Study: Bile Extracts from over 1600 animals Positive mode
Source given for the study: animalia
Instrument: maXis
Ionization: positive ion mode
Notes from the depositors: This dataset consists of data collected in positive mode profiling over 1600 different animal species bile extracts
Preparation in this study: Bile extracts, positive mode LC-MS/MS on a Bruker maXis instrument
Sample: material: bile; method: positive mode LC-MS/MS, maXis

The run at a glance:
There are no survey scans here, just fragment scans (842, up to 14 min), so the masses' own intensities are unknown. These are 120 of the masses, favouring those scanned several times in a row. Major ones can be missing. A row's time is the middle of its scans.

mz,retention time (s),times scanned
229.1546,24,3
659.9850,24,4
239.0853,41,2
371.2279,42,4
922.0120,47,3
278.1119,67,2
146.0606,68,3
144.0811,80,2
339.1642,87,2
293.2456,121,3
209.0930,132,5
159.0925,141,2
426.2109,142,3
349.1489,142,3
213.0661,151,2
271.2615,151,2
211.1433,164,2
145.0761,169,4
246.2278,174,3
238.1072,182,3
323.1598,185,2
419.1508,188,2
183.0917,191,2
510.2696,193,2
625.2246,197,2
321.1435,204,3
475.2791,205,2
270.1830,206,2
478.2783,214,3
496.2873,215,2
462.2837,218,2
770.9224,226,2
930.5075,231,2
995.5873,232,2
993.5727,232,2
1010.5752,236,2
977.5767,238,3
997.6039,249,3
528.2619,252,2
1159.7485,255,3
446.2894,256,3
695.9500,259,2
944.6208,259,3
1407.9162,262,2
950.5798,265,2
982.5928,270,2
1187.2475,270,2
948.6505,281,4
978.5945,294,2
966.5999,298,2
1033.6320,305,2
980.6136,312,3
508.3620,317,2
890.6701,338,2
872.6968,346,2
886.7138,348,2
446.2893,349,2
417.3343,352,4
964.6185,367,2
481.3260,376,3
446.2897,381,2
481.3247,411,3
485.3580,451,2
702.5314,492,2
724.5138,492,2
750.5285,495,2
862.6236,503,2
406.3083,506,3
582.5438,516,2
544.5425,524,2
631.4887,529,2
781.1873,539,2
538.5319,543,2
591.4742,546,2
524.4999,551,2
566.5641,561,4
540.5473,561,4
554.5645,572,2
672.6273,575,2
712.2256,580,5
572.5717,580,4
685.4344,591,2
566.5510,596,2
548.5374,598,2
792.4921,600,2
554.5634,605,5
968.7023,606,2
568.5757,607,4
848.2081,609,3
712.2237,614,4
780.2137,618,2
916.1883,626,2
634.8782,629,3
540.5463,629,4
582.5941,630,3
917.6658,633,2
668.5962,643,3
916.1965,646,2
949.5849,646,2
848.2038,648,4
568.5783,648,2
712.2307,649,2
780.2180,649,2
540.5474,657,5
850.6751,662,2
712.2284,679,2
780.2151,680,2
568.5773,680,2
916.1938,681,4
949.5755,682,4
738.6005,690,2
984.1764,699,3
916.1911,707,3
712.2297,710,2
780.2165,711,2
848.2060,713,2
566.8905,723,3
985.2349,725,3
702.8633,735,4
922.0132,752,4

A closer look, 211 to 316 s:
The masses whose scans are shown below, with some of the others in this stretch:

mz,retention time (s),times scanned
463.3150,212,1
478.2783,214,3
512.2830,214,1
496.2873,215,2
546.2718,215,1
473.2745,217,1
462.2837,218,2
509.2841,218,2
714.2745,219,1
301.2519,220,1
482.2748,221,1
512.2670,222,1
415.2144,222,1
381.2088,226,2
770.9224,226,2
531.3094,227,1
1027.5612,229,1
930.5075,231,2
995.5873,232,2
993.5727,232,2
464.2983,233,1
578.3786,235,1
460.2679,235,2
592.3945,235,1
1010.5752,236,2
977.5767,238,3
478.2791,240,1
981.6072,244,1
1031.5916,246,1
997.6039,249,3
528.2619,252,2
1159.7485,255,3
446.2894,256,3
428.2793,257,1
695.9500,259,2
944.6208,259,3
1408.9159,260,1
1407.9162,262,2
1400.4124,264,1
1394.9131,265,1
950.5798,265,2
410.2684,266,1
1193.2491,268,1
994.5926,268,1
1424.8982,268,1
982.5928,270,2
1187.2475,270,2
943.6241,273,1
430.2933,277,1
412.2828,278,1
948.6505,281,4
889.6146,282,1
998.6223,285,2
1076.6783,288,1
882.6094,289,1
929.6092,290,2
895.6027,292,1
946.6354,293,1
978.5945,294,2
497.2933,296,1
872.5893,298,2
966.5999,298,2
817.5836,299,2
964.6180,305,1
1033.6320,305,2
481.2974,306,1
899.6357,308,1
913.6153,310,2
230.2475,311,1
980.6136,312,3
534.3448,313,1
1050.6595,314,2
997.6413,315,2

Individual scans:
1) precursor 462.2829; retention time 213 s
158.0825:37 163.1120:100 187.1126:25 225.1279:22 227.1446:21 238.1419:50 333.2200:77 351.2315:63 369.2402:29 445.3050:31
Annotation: Composition C26H40NO6+; not identified further. Estimated probability 0.95. Likely class: Steroids and steroid derivatives. This scan alone may not settle the call.

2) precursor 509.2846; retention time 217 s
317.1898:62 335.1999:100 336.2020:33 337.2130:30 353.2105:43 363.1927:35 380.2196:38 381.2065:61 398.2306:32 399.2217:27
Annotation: No confident formula. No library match.

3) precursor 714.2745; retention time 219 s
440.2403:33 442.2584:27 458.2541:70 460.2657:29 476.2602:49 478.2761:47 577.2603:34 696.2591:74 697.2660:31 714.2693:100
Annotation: Formula candidates: C36H44NO14+ 0.14. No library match.

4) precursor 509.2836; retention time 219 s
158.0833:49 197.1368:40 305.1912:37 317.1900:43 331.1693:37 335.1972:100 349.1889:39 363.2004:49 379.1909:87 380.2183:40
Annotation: No confident formula. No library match.

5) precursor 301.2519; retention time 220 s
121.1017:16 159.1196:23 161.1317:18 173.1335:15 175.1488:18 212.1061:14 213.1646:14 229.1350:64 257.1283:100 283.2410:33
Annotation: Neutral losses: H2O to 283.2410. Composition C21H33O+; not identified further. Much of the strong signal is not assigned to this ion.

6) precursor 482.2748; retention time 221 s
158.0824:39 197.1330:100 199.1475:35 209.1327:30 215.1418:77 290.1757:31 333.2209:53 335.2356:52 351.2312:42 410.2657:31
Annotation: Formula candidates: C25H40NO8+ 0.56. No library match.

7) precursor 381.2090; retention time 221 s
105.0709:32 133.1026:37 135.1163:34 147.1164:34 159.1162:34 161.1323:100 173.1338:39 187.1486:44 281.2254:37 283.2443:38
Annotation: Best ion formula, uncertain: C21H33O4S+. This scan alone may not settle the call. Estimated probability 0.72.

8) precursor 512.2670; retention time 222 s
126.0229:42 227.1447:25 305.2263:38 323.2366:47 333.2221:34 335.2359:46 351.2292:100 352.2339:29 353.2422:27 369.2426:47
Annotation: C26H42NO7S+; most likely C26H41NO7S as [M+H]+. No structure assigned. Estimated probability 0.72. Likely class: Steroids and steroid derivatives. This scan alone may not settle the call.
Chance of each structure for C26H41NO7S [M+H]+:
10% CC(CCC(=O)NCCS(=O)(=O)O)C1CCC2C3C(=O)CC4CC(O)CCC4(C)C3CC(=O)C12C (in silico)
90% other

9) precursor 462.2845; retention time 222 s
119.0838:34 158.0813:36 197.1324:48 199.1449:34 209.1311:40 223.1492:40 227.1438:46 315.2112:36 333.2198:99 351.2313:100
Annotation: C26H40NO6+; most likely C26H39NO6 as [M+H]+. No structure assigned. Estimated probability 0.70. Likely class: Steroids and steroid derivatives.

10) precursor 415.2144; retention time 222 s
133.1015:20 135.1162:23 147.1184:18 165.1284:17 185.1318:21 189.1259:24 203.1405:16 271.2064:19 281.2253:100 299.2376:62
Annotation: Fragments with one fitting formula: 165.1284 C11H17O+, 133.1015 C10H13+. Formula candidates: C22H31N4O2S+ 0.36. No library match.

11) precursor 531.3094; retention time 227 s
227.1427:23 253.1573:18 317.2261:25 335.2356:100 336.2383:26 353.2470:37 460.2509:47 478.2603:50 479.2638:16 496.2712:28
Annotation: C26H47N2O7S+; most likely C26H43NO7S as [M+NH4]+. No structure assigned. Estimated probability 0.92.
Chance of each structure for C26H43NO7S [M+NH4]+:
48% 7-oxo-taurodeoxycholate, CC(CCC(=O)NCCS(=O)(=O)O)C1CCC2C3C(=O)CC4CC(O)CCC4(C)C3CC(O)C12C
52% other

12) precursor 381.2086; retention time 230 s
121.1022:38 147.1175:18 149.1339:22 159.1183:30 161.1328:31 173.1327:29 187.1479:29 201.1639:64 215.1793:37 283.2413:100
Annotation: Best ion formula, uncertain: C21H33O4S+. Estimated probability 0.74. Likely class: Steroids and steroid derivatives.

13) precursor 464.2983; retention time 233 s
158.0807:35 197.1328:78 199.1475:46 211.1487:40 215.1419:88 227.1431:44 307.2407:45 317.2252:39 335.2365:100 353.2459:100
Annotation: Composition C26H42NO6+; not identified further. Estimated probability 1.00. Likely class: Steroids and steroid derivatives.

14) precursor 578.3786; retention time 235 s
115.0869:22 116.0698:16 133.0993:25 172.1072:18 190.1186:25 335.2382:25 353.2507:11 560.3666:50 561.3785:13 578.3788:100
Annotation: Neutral losses: H2O to 560.3666. Fragments with one fitting formula: 116.0698 C5H10NO2+, 115.0869 C5H11N2O+. No confident formula. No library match.

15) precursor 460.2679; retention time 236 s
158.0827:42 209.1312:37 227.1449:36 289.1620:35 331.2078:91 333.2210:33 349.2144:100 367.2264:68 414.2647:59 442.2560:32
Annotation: Neutral losses: H2O to 442.2560, CH2O2 to 414.2647. Best ion formula, uncertain: C26H38NO6+. Estimated probability 0.81.
Chance of each structure for C26H37NO6 [M+H]+:
28% Glycodehydrocholic acid, CC(CCC(=O)NCC(=O)O)C1CCC2C3C(=O)CC4CC(=O)CCC4(C)C3CC(=O)C12C
72% other

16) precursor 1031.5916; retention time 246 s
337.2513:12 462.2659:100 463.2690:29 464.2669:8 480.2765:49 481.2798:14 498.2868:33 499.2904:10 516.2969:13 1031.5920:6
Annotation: Composition C52H91N2O14S2+; not identified further. Estimated probability 1.00. Likely class: Steroids and steroid derivatives.

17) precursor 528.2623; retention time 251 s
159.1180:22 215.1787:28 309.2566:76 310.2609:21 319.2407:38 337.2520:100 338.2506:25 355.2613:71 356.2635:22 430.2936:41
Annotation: C26H42NO8S+; most likely C26H41NO8S as [M+H]+. No structure assigned. Estimated probability 0.96. Likely class: Steroids and steroid derivatives.
Chance of each structure for C26H41NO8S [M+H]+:
21% CC(CCC(=O)NCC(=O)O)C1CCC2C3CCC4CC(OS(=O)(=O)O)CCC4(C)C3CC(=O)C12C (in silico)
79% other

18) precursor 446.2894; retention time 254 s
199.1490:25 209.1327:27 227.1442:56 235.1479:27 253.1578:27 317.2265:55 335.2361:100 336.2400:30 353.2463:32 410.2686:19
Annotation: Composition C26H40NO5+; not identified further. Estimated probability 0.99. Likely class: Steroids and steroid derivatives.

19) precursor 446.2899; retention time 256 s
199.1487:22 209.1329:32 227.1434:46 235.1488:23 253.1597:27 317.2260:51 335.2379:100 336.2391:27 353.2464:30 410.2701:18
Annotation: Level 3: related to the [M+H-H2O]+ ion of glycocholic acid, CC(CCC(=O)NCC(=O)O)C1CCC2C3C(O)CC4CC(O)CCC4(C)C3CC(O)C12C, with -H2 (-2.0157 Da). (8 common, 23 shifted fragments) That gives C26H40NO5+. The scaffold is a hypothesis.

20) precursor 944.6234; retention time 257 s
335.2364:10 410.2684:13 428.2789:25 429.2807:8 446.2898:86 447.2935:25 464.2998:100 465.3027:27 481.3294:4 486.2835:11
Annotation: C52H86N3O12+; most likely C26H41NO6 as [2M+NH4]+. No structure assigned. This ion alone may not settle the call. Estimated probability 0.76.

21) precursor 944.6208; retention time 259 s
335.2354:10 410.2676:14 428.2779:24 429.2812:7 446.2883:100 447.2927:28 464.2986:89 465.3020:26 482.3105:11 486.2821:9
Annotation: C52H86N3O12+; most likely C26H41NO6 as [2M+NH4]+. No structure assigned. Estimated probability 0.83. Likely class: Steroids and steroid derivatives. This ion alone may not settle the call.

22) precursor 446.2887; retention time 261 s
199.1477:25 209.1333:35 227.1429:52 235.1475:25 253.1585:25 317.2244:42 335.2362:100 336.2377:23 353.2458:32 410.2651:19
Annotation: Appears at about the same time as scan 20, and together they fit one molecule, C26H41NO6, as [2M+NH4]+ there and [M+H-H2O]+ here. That would make the ion C26H40NO5+.

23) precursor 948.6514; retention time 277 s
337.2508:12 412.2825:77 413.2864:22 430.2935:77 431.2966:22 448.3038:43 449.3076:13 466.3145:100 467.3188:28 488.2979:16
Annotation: Best ion formula, uncertain: C52H90N3O12+. This ion alone may not settle the call. Estimated probability 0.77.

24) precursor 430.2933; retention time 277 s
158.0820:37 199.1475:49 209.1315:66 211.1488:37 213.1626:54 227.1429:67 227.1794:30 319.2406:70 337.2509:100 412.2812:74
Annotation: Composition C26H40NO4+; not identified further. Estimated probability 1.00.

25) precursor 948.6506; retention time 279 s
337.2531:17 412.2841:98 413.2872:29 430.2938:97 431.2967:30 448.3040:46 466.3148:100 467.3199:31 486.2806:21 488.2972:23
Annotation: Best ion formula, uncertain: C52H90N3O12+. This ion alone may not settle the call. Estimated probability 0.78.

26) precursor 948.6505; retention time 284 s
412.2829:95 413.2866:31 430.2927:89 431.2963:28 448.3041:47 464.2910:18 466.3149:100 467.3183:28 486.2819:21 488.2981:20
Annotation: Best ion formula, uncertain: C52H90N3O12+. This ion alone may not settle the call. Estimated probability 0.64.

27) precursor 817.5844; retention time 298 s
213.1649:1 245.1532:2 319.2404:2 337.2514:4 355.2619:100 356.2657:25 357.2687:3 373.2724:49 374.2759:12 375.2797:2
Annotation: Composition C48H81O10+; not identified further. Estimated probability 1.00. Likely class: Steroids and steroid derivatives.

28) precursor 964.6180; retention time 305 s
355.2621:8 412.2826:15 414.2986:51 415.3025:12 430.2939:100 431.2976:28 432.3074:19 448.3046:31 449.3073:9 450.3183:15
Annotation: Best ion formula, uncertain: C54H87NNaO12+. This ion alone may not settle the call. Estimated probability 0.53.

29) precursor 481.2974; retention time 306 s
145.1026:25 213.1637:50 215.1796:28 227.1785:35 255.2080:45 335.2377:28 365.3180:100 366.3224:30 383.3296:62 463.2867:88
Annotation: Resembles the [M+H-2H2O]+ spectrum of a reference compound (CC(CCCC(C)(O)COS(=O)(=O)O)C1CCC2C3C(O)CC4CC(O)CCC4(C)C3CC(O)C12C, m/z 497.2931); the precursor differs by -O. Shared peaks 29, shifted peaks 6. Ion formula C27H45O5S+. The scaffold is a hypothesis.

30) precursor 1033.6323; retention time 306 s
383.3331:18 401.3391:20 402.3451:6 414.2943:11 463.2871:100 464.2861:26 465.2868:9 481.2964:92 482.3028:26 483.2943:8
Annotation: Best ion formula, uncertain: C54H97O14S2+. Estimated probability 0.83. Likely class: Steroids and steroid derivatives.

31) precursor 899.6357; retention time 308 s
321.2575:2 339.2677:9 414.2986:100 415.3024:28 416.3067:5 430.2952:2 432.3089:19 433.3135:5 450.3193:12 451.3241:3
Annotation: Composition C52H87N2O10+; not identified further. Estimated probability 1.00. Likely class: Steroids and steroid derivatives.

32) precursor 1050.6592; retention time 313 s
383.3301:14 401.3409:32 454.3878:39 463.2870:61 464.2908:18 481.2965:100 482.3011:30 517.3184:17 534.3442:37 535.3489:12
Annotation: C54H100NO14S2+; most likely C27H48O7S as [2M+NH4]+. No structure assigned. Estimated probability 0.92. Likely class: Steroids and steroid derivatives. This ion alone may not settle the call.

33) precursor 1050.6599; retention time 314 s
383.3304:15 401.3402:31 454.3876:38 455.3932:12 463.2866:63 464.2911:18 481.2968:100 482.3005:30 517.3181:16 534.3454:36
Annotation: C54H100NO14S2+; most likely C27H48O7S as [2M+NH4]+. No structure assigned. This ion alone may not settle the call. Estimated probability 0.91.

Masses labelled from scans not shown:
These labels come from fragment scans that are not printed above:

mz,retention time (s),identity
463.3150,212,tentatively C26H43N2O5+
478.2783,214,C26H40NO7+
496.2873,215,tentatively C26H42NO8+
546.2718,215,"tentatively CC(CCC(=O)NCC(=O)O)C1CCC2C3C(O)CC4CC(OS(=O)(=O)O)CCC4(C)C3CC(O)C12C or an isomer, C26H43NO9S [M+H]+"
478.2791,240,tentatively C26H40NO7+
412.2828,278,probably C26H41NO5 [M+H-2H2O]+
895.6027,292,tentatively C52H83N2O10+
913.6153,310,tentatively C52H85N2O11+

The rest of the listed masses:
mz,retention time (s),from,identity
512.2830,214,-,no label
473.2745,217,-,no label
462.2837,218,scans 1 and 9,probably C26H39NO6 [M+H]+
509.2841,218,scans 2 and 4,no label
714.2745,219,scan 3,no label
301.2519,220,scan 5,probably C21H33O+ (the spectrum may be mixed)
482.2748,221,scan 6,no label
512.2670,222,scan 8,probably C26H41NO7S [M+H]+
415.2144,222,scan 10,no label
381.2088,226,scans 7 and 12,tentatively C21H33O4S+
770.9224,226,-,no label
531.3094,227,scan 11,probably C26H43NO7S [M+NH4]+
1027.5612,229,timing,probably [2M+H]+ of the molecule that gives 531.3094 (C26H43NO7S)
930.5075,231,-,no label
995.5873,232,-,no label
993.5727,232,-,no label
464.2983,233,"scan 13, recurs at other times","C26H42NO6+ (perhaps background, or a peak's tail)"
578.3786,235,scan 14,no label
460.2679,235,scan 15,tentatively C26H38NO6+
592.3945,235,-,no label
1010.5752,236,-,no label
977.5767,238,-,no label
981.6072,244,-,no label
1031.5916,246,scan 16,C52H91N2O14S2+
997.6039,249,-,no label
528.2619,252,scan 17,probably C26H41NO8S [M+H]+
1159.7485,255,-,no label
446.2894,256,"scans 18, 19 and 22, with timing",probably [M+H-H2O]+ of the molecule that gives 944.6208 (C26H41NO6)
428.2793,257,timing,probably [M+H-2H2O]+ of the molecule that gives 944.6208 (C26H41NO6)
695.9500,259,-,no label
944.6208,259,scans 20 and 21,probably C26H41NO6 [2M+NH4]+
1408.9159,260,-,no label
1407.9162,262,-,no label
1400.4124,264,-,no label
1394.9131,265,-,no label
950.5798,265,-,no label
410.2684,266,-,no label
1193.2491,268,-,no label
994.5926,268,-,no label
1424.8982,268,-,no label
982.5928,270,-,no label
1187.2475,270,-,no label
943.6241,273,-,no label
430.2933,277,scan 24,C26H40NO4+
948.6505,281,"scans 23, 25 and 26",tentatively C52H90N3O12+
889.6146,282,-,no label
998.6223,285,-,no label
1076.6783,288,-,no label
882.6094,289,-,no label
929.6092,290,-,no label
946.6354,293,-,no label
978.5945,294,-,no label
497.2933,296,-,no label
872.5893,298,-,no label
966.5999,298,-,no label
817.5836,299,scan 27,C48H81O10+
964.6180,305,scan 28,tentatively C54H87NNaO12+
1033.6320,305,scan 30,tentatively C54H97O14S2+
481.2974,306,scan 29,C27H45O5S+
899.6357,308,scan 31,C52H87N2O10+
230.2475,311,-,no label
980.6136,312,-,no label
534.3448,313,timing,probably [M+NH4]+ of the molecule that gives 1050.6595 (C27H48O7S)
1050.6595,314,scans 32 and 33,probably C27H48O7S [2M+NH4]+
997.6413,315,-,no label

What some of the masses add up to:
- At 227 s, 2 masses probably come from one molecule, C26H43NO7S: 531.3094 [M+NH4]+ and 1027.5612 [2M+H]+.
- At 259 s, 3 masses probably come from one molecule, C26H41NO6: 944.6208 [2M+NH4]+, 446.2894 [M+H-H2O]+ and 428.2793 [M+H-2H2O]+.
- At 314 s, 2 masses probably come from one molecule, C27H48O7S: 1050.6595 [2M+NH4]+ and 534.3448 [M+NH4]+.